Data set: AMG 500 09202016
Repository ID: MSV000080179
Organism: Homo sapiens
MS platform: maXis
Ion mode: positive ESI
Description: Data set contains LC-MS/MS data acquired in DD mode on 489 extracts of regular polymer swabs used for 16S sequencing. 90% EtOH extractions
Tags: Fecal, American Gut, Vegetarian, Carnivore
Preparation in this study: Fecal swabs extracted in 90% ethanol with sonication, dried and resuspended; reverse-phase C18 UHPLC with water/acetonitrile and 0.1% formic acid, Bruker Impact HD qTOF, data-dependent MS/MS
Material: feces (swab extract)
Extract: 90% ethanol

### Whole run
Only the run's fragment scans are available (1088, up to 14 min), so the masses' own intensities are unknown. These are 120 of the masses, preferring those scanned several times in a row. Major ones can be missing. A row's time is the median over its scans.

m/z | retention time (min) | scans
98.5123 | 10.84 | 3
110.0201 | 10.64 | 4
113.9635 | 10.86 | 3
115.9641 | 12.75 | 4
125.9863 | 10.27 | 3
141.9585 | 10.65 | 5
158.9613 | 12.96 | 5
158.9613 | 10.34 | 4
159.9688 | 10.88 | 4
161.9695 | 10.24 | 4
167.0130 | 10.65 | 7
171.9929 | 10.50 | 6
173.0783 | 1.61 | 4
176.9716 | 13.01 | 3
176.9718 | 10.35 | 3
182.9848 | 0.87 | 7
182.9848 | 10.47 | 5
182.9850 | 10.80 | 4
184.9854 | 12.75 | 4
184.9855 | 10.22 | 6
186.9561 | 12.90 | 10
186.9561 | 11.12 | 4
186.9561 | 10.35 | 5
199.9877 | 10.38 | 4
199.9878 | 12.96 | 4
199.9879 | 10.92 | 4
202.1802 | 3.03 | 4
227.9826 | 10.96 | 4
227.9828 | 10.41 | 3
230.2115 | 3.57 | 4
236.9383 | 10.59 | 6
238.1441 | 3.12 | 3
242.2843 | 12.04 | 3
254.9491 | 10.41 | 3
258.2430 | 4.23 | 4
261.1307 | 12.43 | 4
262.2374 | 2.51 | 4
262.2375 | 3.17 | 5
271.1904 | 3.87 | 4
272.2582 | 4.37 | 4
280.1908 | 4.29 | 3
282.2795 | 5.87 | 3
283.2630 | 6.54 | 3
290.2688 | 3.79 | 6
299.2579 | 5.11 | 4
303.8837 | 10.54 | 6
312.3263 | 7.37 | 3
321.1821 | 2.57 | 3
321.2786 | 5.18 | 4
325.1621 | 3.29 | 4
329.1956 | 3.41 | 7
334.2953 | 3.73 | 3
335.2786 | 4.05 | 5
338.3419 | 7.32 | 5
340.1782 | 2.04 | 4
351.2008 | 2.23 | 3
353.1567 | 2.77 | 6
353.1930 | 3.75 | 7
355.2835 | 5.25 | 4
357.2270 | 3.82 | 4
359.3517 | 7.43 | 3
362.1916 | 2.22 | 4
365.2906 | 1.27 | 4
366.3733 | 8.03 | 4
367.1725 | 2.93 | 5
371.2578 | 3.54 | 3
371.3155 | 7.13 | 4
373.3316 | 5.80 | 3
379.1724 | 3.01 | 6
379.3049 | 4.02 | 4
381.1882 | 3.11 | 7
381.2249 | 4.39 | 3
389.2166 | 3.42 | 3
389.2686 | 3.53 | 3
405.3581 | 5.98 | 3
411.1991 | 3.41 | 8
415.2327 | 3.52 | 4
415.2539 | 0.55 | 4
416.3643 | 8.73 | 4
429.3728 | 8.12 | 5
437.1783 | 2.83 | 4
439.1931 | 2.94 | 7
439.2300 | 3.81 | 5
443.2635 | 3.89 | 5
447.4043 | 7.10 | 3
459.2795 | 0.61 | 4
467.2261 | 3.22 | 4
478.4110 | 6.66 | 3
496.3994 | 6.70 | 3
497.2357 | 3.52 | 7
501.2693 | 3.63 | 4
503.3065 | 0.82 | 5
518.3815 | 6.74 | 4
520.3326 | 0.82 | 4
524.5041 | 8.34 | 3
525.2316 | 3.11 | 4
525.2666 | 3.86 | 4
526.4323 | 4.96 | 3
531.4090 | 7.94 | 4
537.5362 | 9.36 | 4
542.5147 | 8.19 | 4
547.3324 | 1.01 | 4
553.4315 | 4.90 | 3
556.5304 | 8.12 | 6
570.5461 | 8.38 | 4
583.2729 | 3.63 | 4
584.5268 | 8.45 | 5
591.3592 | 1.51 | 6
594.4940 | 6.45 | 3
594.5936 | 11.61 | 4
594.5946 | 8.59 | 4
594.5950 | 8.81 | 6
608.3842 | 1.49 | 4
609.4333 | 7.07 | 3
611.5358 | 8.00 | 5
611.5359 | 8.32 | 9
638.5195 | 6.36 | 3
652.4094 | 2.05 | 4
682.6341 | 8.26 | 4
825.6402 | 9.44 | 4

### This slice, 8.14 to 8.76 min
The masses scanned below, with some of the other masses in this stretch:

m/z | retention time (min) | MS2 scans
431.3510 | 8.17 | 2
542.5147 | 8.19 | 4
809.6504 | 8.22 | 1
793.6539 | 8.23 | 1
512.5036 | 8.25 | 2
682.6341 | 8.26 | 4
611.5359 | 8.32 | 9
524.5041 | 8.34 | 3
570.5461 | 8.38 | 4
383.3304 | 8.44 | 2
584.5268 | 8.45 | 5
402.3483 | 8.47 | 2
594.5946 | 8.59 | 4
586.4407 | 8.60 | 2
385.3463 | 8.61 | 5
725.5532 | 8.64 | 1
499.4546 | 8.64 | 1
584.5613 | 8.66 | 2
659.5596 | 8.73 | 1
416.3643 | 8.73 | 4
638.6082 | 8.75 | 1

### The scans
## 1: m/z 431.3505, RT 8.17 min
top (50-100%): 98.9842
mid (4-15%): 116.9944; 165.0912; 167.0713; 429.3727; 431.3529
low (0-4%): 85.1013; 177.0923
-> Tentative composition C28H47O3+. This scan alone may not settle the call. Some main peaks are unassigned, so the spectrum may be mixed.

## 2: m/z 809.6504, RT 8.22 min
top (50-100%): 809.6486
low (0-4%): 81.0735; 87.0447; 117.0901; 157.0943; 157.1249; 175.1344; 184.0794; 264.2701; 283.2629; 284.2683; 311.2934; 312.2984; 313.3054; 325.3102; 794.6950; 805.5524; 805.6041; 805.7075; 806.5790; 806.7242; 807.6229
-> Tentative composition C46H90NaO9+. This ion alone may not settle the call.

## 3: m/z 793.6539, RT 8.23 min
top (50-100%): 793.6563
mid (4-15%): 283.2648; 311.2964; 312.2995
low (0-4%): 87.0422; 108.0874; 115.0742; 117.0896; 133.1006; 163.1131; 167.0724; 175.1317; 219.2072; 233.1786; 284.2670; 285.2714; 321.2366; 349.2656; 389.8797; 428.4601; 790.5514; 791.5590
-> Tentative composition C48H89O8+.

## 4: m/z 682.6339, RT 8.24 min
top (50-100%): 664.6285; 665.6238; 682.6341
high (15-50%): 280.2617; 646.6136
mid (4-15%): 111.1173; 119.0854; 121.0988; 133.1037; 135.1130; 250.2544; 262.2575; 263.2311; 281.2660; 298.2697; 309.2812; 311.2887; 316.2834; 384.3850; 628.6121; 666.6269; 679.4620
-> The ion is C42H84NO5+.

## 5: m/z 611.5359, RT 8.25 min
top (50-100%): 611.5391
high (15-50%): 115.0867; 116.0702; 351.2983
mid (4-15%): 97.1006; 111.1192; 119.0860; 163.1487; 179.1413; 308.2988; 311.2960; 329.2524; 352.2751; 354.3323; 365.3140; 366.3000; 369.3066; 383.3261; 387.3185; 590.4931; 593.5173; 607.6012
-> [M+H]+ of C36H70N2O5; a weak lead is CCCCCCCCCCCCCC(=O)OC(CCCCCCCC)CCCCCCCC(=O)NC(CCCN)C(=O)O or something close to it. Class: Carboxylic acids and derivatives.
Annotated peaks: 97.1006: C7H13+; 115.0867: C5H11N2O+; 116.0702: C5H10NO2+; 119.0860: C9H11+; 163.1487: C12H19+; 311.2960: C20H39O2+; 351.2983: C21H39N2O2+; 365.3140: C22H41N2O2+; 366.3000: C22H40NO3+; 383.3261: C22H43N2O3+; 611.5391: C36H71N2O5+ (precursor)
Chance of each structure for C36H70N2O5 [M+H]+: CCCCCCCCCCCCCC(=O)OC(CCCCCCCC)CCCCCCCC(=O)NC(CCCN)C(=O)O: 0.38; NAOrn 15:0/16:0, CCCCCCCCCCCCCCC(=O)OC(CCCCCCCC)CCCCCCC(=O)NC(CCCN)C(=O)O: 0.10; 5-amino-2-(7-nonadecanoyloxydodecanoylamino)pentanoic acid, CCCCCCCCCCCCCCCCCCC(=O)OC(CCCCC)CCCCCC(=O)NC(CCCN)C(=O)O: 0.05; 5-amino-2-(9-decanoyloxyhenicosanoylamino)pentanoic acid, CCCCCCCCCCCCC(CCCCCCCC(=O)NC(CCCN)C(=O)O)OC(=O)CCCCCCCCC: 0.04; (3-(tetradecanoyloxy)hexadecanoyl)lysine, CCCCCCCCCCCCCC(=O)OC(CCCCCCCCCCCCC)CC(=O)NC(CCCCN)C(=O)O: 0.03; not listed: 0.40

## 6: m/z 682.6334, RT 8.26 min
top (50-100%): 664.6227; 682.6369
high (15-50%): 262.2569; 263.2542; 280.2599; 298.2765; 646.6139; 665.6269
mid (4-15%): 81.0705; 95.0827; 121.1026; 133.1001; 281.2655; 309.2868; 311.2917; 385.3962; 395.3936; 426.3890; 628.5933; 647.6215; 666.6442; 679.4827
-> The ion is C42H84NO5+. This scan alone may not settle the call.

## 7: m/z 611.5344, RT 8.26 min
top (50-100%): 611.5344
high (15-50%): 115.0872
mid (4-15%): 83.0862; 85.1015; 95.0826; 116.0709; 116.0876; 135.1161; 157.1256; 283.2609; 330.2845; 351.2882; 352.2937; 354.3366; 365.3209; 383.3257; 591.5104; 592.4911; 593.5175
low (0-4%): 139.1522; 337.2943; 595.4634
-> Tentative composition C36H71N2O5+.

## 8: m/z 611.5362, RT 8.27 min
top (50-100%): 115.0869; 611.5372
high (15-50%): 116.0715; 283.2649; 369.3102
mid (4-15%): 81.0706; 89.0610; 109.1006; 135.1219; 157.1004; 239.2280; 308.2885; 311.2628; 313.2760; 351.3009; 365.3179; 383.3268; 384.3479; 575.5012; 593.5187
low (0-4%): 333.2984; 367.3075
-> Likely formula C36H70N2O5 ([M+H]+, ion C36H71N2O5+). Class: Carboxylic acids and derivatives.
Annotated peaks: 81.0706: C6H9+; 109.1006: C8H13+; 115.0869: C5H11N2O+; 116.0715: C5H10NO2+; 157.1004: C12H13+; 283.2649: C18H35O2+; 313.2760: C22H35N+•; 333.2984: C19H41O4+; 351.3009: C21H39N2O2+; 365.3179: C22H41N2O2+; 369.3102: C21H41N2O3+; 383.3268: C22H43N2O3+; 384.3479: C23H46NO3+; 611.5372: C36H71N2O5+ (precursor)
Chance of each structure for C36H70N2O5 [M+H]+: CCCCCCCCCCCCCC(=O)OC(CCCCCCCC)CCCCCCCC(=O)NC(CCCN)C(=O)O: 0.10; NAOrn 15:0/16:0, CCCCCCCCCCCCCCC(=O)OC(CCCCCCCC)CCCCCCC(=O)NC(CCCN)C(=O)O: 0.07; CC(C)CCCCCCCCCCCC(CC(=O)NC(CCCN)C(=O)O)OC(=O)CCCCCCCCCCC(C)C (in silico): 0.05; CCCCCCCCCCCCCC(CC(=O)NC(CCCN)C(=O)O)OC(=O)CCCCCCCCCCCC(C)C (in silico): 0.04; CCCCCCCCCCCCCCCC(=O)OC(CCCCCCC)CCCCCCC(=O)NC(CCCN)C(=O)O: 0.04; not listed: 0.70

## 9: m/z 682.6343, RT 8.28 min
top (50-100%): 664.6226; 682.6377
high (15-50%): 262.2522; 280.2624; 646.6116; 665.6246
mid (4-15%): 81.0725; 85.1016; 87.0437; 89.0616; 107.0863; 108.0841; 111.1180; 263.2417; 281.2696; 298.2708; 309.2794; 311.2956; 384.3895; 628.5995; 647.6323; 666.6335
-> Likely formula C42H83NO5 ([M+H]+, ion C42H84NO5+).
Annotated peaks: 85.1016: C6H13+; 87.0437: C4H7O2+; 107.0863: C8H11+; 262.2522: C18H32N+; 280.2624: C18H34NO+; 309.2794: C20H37O2+; 311.2956: C20H39O2+; 646.6116: C42H80NO3+ (2 H2O lost); 664.6226: C42H82NO4+ (H2O lost); 682.6377: C42H84NO5+ (precursor)

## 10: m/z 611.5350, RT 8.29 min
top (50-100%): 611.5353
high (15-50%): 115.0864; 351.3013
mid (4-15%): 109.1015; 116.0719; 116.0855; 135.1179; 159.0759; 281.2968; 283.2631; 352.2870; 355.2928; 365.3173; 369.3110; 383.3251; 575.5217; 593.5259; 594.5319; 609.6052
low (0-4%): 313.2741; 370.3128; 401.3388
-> Likely formula C36H70N2O5 ([M+H]+, ion C36H71N2O5+). Class: Carboxylic acids and derivatives.
Annotated peaks: 109.1015: C8H13+; 115.0864: C5H11N2O+; 159.0759: C6H11N2O3+; 281.2968: C18H37N2+; 283.2631: C18H35O2+; 313.2741: C19H37O3+; 351.3013: C21H39N2O2+; 365.3173: C22H41N2O2+; 369.3110: C21H41N2O3+; 383.3251: C22H43N2O3+; 401.3388: C22H45N2O4+; 593.5259: C36H69N2O4+ (H2O lost); 611.5353: C36H71N2O5+ (precursor)
Chance of each structure for C36H70N2O5 [M+H]+: CCCCCCCCCCCCCC(=O)OC(CCCCCCCC)CCCCCCCC(=O)NC(CCCN)C(=O)O: 0.05; CC(C)CCCCCCCCCCCC(CC(=O)NC(CCCN)C(=O)O)OC(=O)CCCCCCCCCCC(C)C (in silico): 0.04; CCCCCCCCCCCCCC(CC(=O)NC(CCCN)C(=O)O)OC(=O)CCCCCCCCCCCC(C)C (in silico): 0.03; not listed: 0.88

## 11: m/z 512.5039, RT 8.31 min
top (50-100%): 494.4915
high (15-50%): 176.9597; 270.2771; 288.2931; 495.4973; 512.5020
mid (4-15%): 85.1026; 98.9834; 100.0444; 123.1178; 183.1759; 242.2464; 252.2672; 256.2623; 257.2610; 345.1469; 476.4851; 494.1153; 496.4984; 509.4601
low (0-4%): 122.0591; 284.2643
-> Likely formula C32H65NO3 ([M+H]+, ion C32H66NO3+). Class: Sphingolipids.
Annotated peaks: 123.1178: C9H15+; 242.2464: C15H32NO+; 252.2672: C17H34N+; 256.2623: C16H34NO+; 476.4851: C32H62NO+ (2 H2O lost); 494.4915: C32H64NO2+ (H2O lost); 512.5020: C32H66NO3+ (precursor)

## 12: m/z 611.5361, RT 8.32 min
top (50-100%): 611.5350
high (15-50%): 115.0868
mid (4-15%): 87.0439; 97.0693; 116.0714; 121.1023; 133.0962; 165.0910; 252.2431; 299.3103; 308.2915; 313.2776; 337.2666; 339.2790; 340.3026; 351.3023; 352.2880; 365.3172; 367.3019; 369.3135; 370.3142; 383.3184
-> Tentative composition C36H71N2O5+. Class: Carboxylic acids and derivatives.
Annotated peaks: 87.0439: C4H7O2+; 115.0868: C5H11N2O+; 116.0714: C5H10NO2+; 133.0962: C5H13N2O2+; 165.0910: C10H13O2+; 313.2776: C22H35N+•; 351.3023: C21H39N2O2+; 365.3172: C22H41N2O2+; 369.3135: C21H41N2O3+; 611.5350: C36H71N2O5+ (precursor)
Chance of each structure for C36H70N2O5 [M+H]+: CCCCCCCCCCCCCC(=O)OC(CCCCCCCC)CCCCCCCC(=O)NC(CCCN)C(=O)O: 0.15; NAOrn 15:0/16:0, CCCCCCCCCCCCCCC(=O)OC(CCCCCCCC)CCCCCCC(=O)NC(CCCN)C(=O)O: 0.05; 5-amino-2-(9-decanoyloxyhenicosanoylamino)pentanoic acid, CCCCCCCCCCCCC(CCCCCCCC(=O)NC(CCCN)C(=O)O)OC(=O)CCCCCCCCC: 0.03; 5-amino-2-(9-undecanoyloxyicosanoylamino)pentanoic acid, CCCCCCCCCCCC(CCCCCCCC(=O)NC(CCCN)C(=O)O)OC(=O)CCCCCCCCCC: 0.03; not listed: 0.74

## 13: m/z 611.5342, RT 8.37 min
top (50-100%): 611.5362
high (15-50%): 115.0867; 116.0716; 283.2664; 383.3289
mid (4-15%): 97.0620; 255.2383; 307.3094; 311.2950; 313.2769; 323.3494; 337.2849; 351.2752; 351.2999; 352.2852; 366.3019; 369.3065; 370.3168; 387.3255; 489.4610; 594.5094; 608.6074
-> Tentative composition C36H71N2O5+.
Annotated peaks: 115.0867: C5H11N2O+; 116.0716: C5H10NO2+; 307.3094: C20H39N2+; 311.2950: C20H39O2+; 313.2769: C22H35N+•; 337.2849: C20H37N2O2+; 351.2752: C21H37NO3+•; 351.2999: C21H39N2O2+; 352.2852: C21H38NO3+; 366.3019: C22H40NO3+; 383.3289: C22H43N2O3+; 489.4610: C28H61N2O4+ (C8H10O lost); 594.5094: C36H68NO5+ (NH3 lost); 611.5362: C36H71N2O5+ (precursor)

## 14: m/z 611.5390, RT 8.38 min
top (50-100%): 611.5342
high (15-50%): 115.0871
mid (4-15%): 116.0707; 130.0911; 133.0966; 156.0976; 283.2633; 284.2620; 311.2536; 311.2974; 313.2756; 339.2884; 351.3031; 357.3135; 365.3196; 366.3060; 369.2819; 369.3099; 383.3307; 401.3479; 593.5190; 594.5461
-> Tentative composition C36H71N2O5+. This scan alone may not settle the call.
Annotated peaks: 115.0871: C5H11N2O+; 116.0707: C5H10NO2+; 133.0966: C5H13N2O2+; 283.2633: C18H35O2+; 339.2884: C21H39O3+; 369.3099: C21H41N2O3+; 611.5342: C36H71N2O5+ (precursor)

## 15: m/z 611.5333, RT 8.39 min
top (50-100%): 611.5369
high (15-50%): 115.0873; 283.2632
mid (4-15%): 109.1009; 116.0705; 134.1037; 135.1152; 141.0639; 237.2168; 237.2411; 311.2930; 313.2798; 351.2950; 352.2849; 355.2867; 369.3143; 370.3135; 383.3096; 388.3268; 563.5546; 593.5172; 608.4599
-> Likely formula C36H70N2O5 ([M+H]+, ion C36H71N2O5+). Class: Carboxylic acids and derivatives.
Annotated peaks: 109.1009: C8H13+; 115.0873: C5H11N2O+; 116.0705: C5H10NO2+; 283.2632: C18H35O2+; 311.2930: C20H39O2+; 352.2849: C21H38NO3+; 611.5369: C36H71N2O5+ (precursor)
Chance of each structure for C36H70N2O5 [M+H]+: (3-(tetradecanoyloxy)hexadecanoyl)lysine, CCCCCCCCCCCCCC(=O)OC(CCCCCCCCCCCCC)CC(=O)NC(CCCCN)C(=O)O: 0.15; NAOrn 15:0/16:0, CCCCCCCCCCCCCCC(=O)OC(CCCCCCCC)CCCCCCC(=O)NC(CCCN)C(=O)O: 0.05; not listed: 0.80

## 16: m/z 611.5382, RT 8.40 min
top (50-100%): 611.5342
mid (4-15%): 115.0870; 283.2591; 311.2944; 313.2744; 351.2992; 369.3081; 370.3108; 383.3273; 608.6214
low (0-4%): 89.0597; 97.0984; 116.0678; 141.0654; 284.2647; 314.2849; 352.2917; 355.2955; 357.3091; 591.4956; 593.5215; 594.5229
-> Likely formula C36H70N2O5 ([M+H]+, ion C36H71N2O5+). Class: Carboxylic acids and derivatives. This scan alone may not settle the call.
Annotated peaks: 115.0870: C5H11N2O+; 141.0654: C6H9N2O2+; 311.2944: C20H39O2+; 313.2744: C19H37O3+; 314.2849: C22H36N+; 351.2992: C21H39N2O2+; 355.2955: C20H39N2O3+; 357.3091: C20H41N2O3+; 383.3273: C22H43N2O3+; 593.5215: C36H69N2O4+ (H2O lost); 611.5342: C36H71N2O5+ (precursor)

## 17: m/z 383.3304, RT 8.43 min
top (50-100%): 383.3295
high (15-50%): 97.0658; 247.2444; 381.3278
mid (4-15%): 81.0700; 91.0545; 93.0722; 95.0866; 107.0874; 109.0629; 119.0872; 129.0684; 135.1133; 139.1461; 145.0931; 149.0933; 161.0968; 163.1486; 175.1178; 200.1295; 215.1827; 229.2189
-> The ion is C27H43O+. Possibly formed in the source.

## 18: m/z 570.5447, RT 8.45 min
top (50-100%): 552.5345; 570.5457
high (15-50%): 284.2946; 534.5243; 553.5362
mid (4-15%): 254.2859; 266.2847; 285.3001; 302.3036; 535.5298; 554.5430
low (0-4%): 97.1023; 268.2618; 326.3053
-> A weak lead: Cer 35:0;O3, C35H71NO4, [M+H]+.
Annotated peaks: 254.2859: C17H36N+; 266.2847: C18H36N+; 284.2946: C18H38NO+; 302.3036: C18H40NO2+; 534.5243: C35H68NO2+ (2 H2O lost); 552.5345: C35H70NO3+ (H2O lost); 570.5457: C35H72NO4+ (precursor)

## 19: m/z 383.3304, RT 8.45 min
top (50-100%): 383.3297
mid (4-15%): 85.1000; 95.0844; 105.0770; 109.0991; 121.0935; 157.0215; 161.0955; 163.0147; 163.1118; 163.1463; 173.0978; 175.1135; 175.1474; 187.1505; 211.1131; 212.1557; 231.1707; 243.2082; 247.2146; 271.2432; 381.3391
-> Tentative composition C27H43O+. This scan alone may not settle the call.

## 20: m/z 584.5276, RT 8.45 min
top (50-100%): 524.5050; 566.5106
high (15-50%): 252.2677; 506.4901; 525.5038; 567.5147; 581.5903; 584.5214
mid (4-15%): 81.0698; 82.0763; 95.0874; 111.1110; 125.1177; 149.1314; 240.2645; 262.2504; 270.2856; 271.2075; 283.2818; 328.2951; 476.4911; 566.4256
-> Likely formula C35H69NO5 ([M+H]+, ion C35H70NO5+). This scan alone may not settle the call.
Annotated peaks: 81.0698: C6H9+; 149.1314: C11H17+; 252.2677: C17H34N+; 506.4901: C33H64NO2+ (C2H6O3 lost); 524.5050: C33H66NO3+ (C2H4O2 lost); 566.5106: C35H68NO4+ (H2O lost); 584.5214: C35H70NO5+ (precursor)

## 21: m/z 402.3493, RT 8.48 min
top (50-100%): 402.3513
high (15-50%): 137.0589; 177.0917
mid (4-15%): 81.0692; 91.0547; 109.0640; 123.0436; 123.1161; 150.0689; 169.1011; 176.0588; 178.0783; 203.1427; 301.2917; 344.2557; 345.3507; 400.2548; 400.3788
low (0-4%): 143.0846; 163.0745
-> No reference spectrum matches. No formula scored well. Fragments with one fitting formula: 169.1011 C13H13+, 123.1161 C9H15+, 91.0547 C7H7+, 81.0692 C6H9+.

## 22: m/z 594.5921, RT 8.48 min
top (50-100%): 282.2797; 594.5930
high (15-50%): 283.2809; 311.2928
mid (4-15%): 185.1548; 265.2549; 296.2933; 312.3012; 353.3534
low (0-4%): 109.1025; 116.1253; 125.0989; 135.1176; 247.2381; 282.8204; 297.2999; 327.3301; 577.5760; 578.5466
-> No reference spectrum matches. Ranked ion formulas (unconfirmed): C37H76N3O2+ 0.16.

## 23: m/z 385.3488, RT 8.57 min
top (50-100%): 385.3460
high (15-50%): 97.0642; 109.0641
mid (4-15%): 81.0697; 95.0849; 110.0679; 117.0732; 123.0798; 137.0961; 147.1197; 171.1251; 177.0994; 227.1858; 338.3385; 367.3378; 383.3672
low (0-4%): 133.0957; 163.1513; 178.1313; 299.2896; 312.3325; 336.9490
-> Tentative composition C27H45O+. Class: Steroids and steroid derivatives.
Annotated peaks: 81.0697: C6H9+; 95.0849: C7H11+; 97.0642: C6H9O+; 109.0641: C7H9O+; 123.0798: C8H11O+; 137.0961: C9H13O+; 367.3378: C27H43+ (H2O lost); 385.3460: C27H45O+ (precursor)
Chance of each structure for C27H44O [M+H]+: CCC1C2CCC3=CC(=O)CCC3(C)C2CCC1(C)C(C)CCCC=C(C)C: 0.07; CCCCCCCCC1CCC2C3CCC4=CC(=O)CCC4(C)C3CCC12C: 0.04; CCCCC(C)C1CCC2C3C(CC)CC4=CC(=O)CCC4(C)C3CCC12C: 0.03; not listed: 0.86

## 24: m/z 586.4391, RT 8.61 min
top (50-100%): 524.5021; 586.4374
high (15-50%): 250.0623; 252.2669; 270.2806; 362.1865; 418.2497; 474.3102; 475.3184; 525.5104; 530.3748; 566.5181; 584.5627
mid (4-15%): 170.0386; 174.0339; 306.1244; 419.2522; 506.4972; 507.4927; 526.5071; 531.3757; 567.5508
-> Tentative composition C36H61NO3P+. This scan alone may not settle the call.

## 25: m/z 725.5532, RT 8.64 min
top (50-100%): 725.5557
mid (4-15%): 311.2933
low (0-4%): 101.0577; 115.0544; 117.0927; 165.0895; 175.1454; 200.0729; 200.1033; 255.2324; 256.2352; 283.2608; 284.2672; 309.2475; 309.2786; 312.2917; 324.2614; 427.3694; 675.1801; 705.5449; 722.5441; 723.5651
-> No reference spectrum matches. No formula scored well. Precursor loses HF to 705.5449. Fragments with one fitting formula: 115.0544 C9H7+.

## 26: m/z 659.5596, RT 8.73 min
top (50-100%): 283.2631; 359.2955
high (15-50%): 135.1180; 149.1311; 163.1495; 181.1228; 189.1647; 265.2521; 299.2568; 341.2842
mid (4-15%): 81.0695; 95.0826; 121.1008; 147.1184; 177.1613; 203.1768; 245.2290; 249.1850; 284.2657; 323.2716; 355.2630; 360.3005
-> Likely formula C42H74O5 ([M+H]+, ion C42H75O5+). Class: Steroids and steroid derivatives.
Annotated peaks: 81.0695: C6H9+; 121.1008: C9H13+; 181.1228: C11H17O2+; 189.1647: C14H21+; 249.1850: C16H25O2+; 265.2521: C18H33O+; 283.2631: C18H35O2+; 299.2568: C18H35O3+; 323.2716: C24H35+; 341.2842: C24H37O+; 355.2630: C24H35O2+; 359.2955: C24H39O2+

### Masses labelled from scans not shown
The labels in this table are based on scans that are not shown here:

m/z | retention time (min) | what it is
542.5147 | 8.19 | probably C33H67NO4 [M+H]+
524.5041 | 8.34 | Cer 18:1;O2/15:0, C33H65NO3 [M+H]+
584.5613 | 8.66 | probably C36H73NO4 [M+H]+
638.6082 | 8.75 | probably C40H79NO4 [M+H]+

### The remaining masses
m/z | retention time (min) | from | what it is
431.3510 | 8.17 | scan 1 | tentatively C28H47O3+ (the spectrum may be mixed)
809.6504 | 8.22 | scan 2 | tentatively C46H90NaO9+
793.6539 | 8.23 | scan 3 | tentatively C48H89O8+
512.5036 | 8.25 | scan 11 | probably C32H65NO3 [M+H]+
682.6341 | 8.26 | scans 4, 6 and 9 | probably C42H83NO5 [M+H]+
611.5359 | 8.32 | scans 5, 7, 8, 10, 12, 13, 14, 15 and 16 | tentatively CCCCCCCCCCCCCC(=O)OC(CCCCCCCC)CCCCCCCC(=O)NC(CCCN)C(=O)O or an isomer, C36H70N2O5 [M+H]+
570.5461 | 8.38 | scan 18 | tentatively Cer 35:0;O3, C35H71NO4 [M+H]+
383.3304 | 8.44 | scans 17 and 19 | probably C27H43O+
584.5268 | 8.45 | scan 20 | probably C35H69NO5 [M+H]+
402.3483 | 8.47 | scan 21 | no label
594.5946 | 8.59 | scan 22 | no label
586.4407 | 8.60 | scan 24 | tentatively C36H61NO3P+
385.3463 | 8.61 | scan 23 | tentatively C27H45O+
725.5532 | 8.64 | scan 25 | no label
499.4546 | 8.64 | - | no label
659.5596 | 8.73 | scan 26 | probably C42H74O5 [M+H]+
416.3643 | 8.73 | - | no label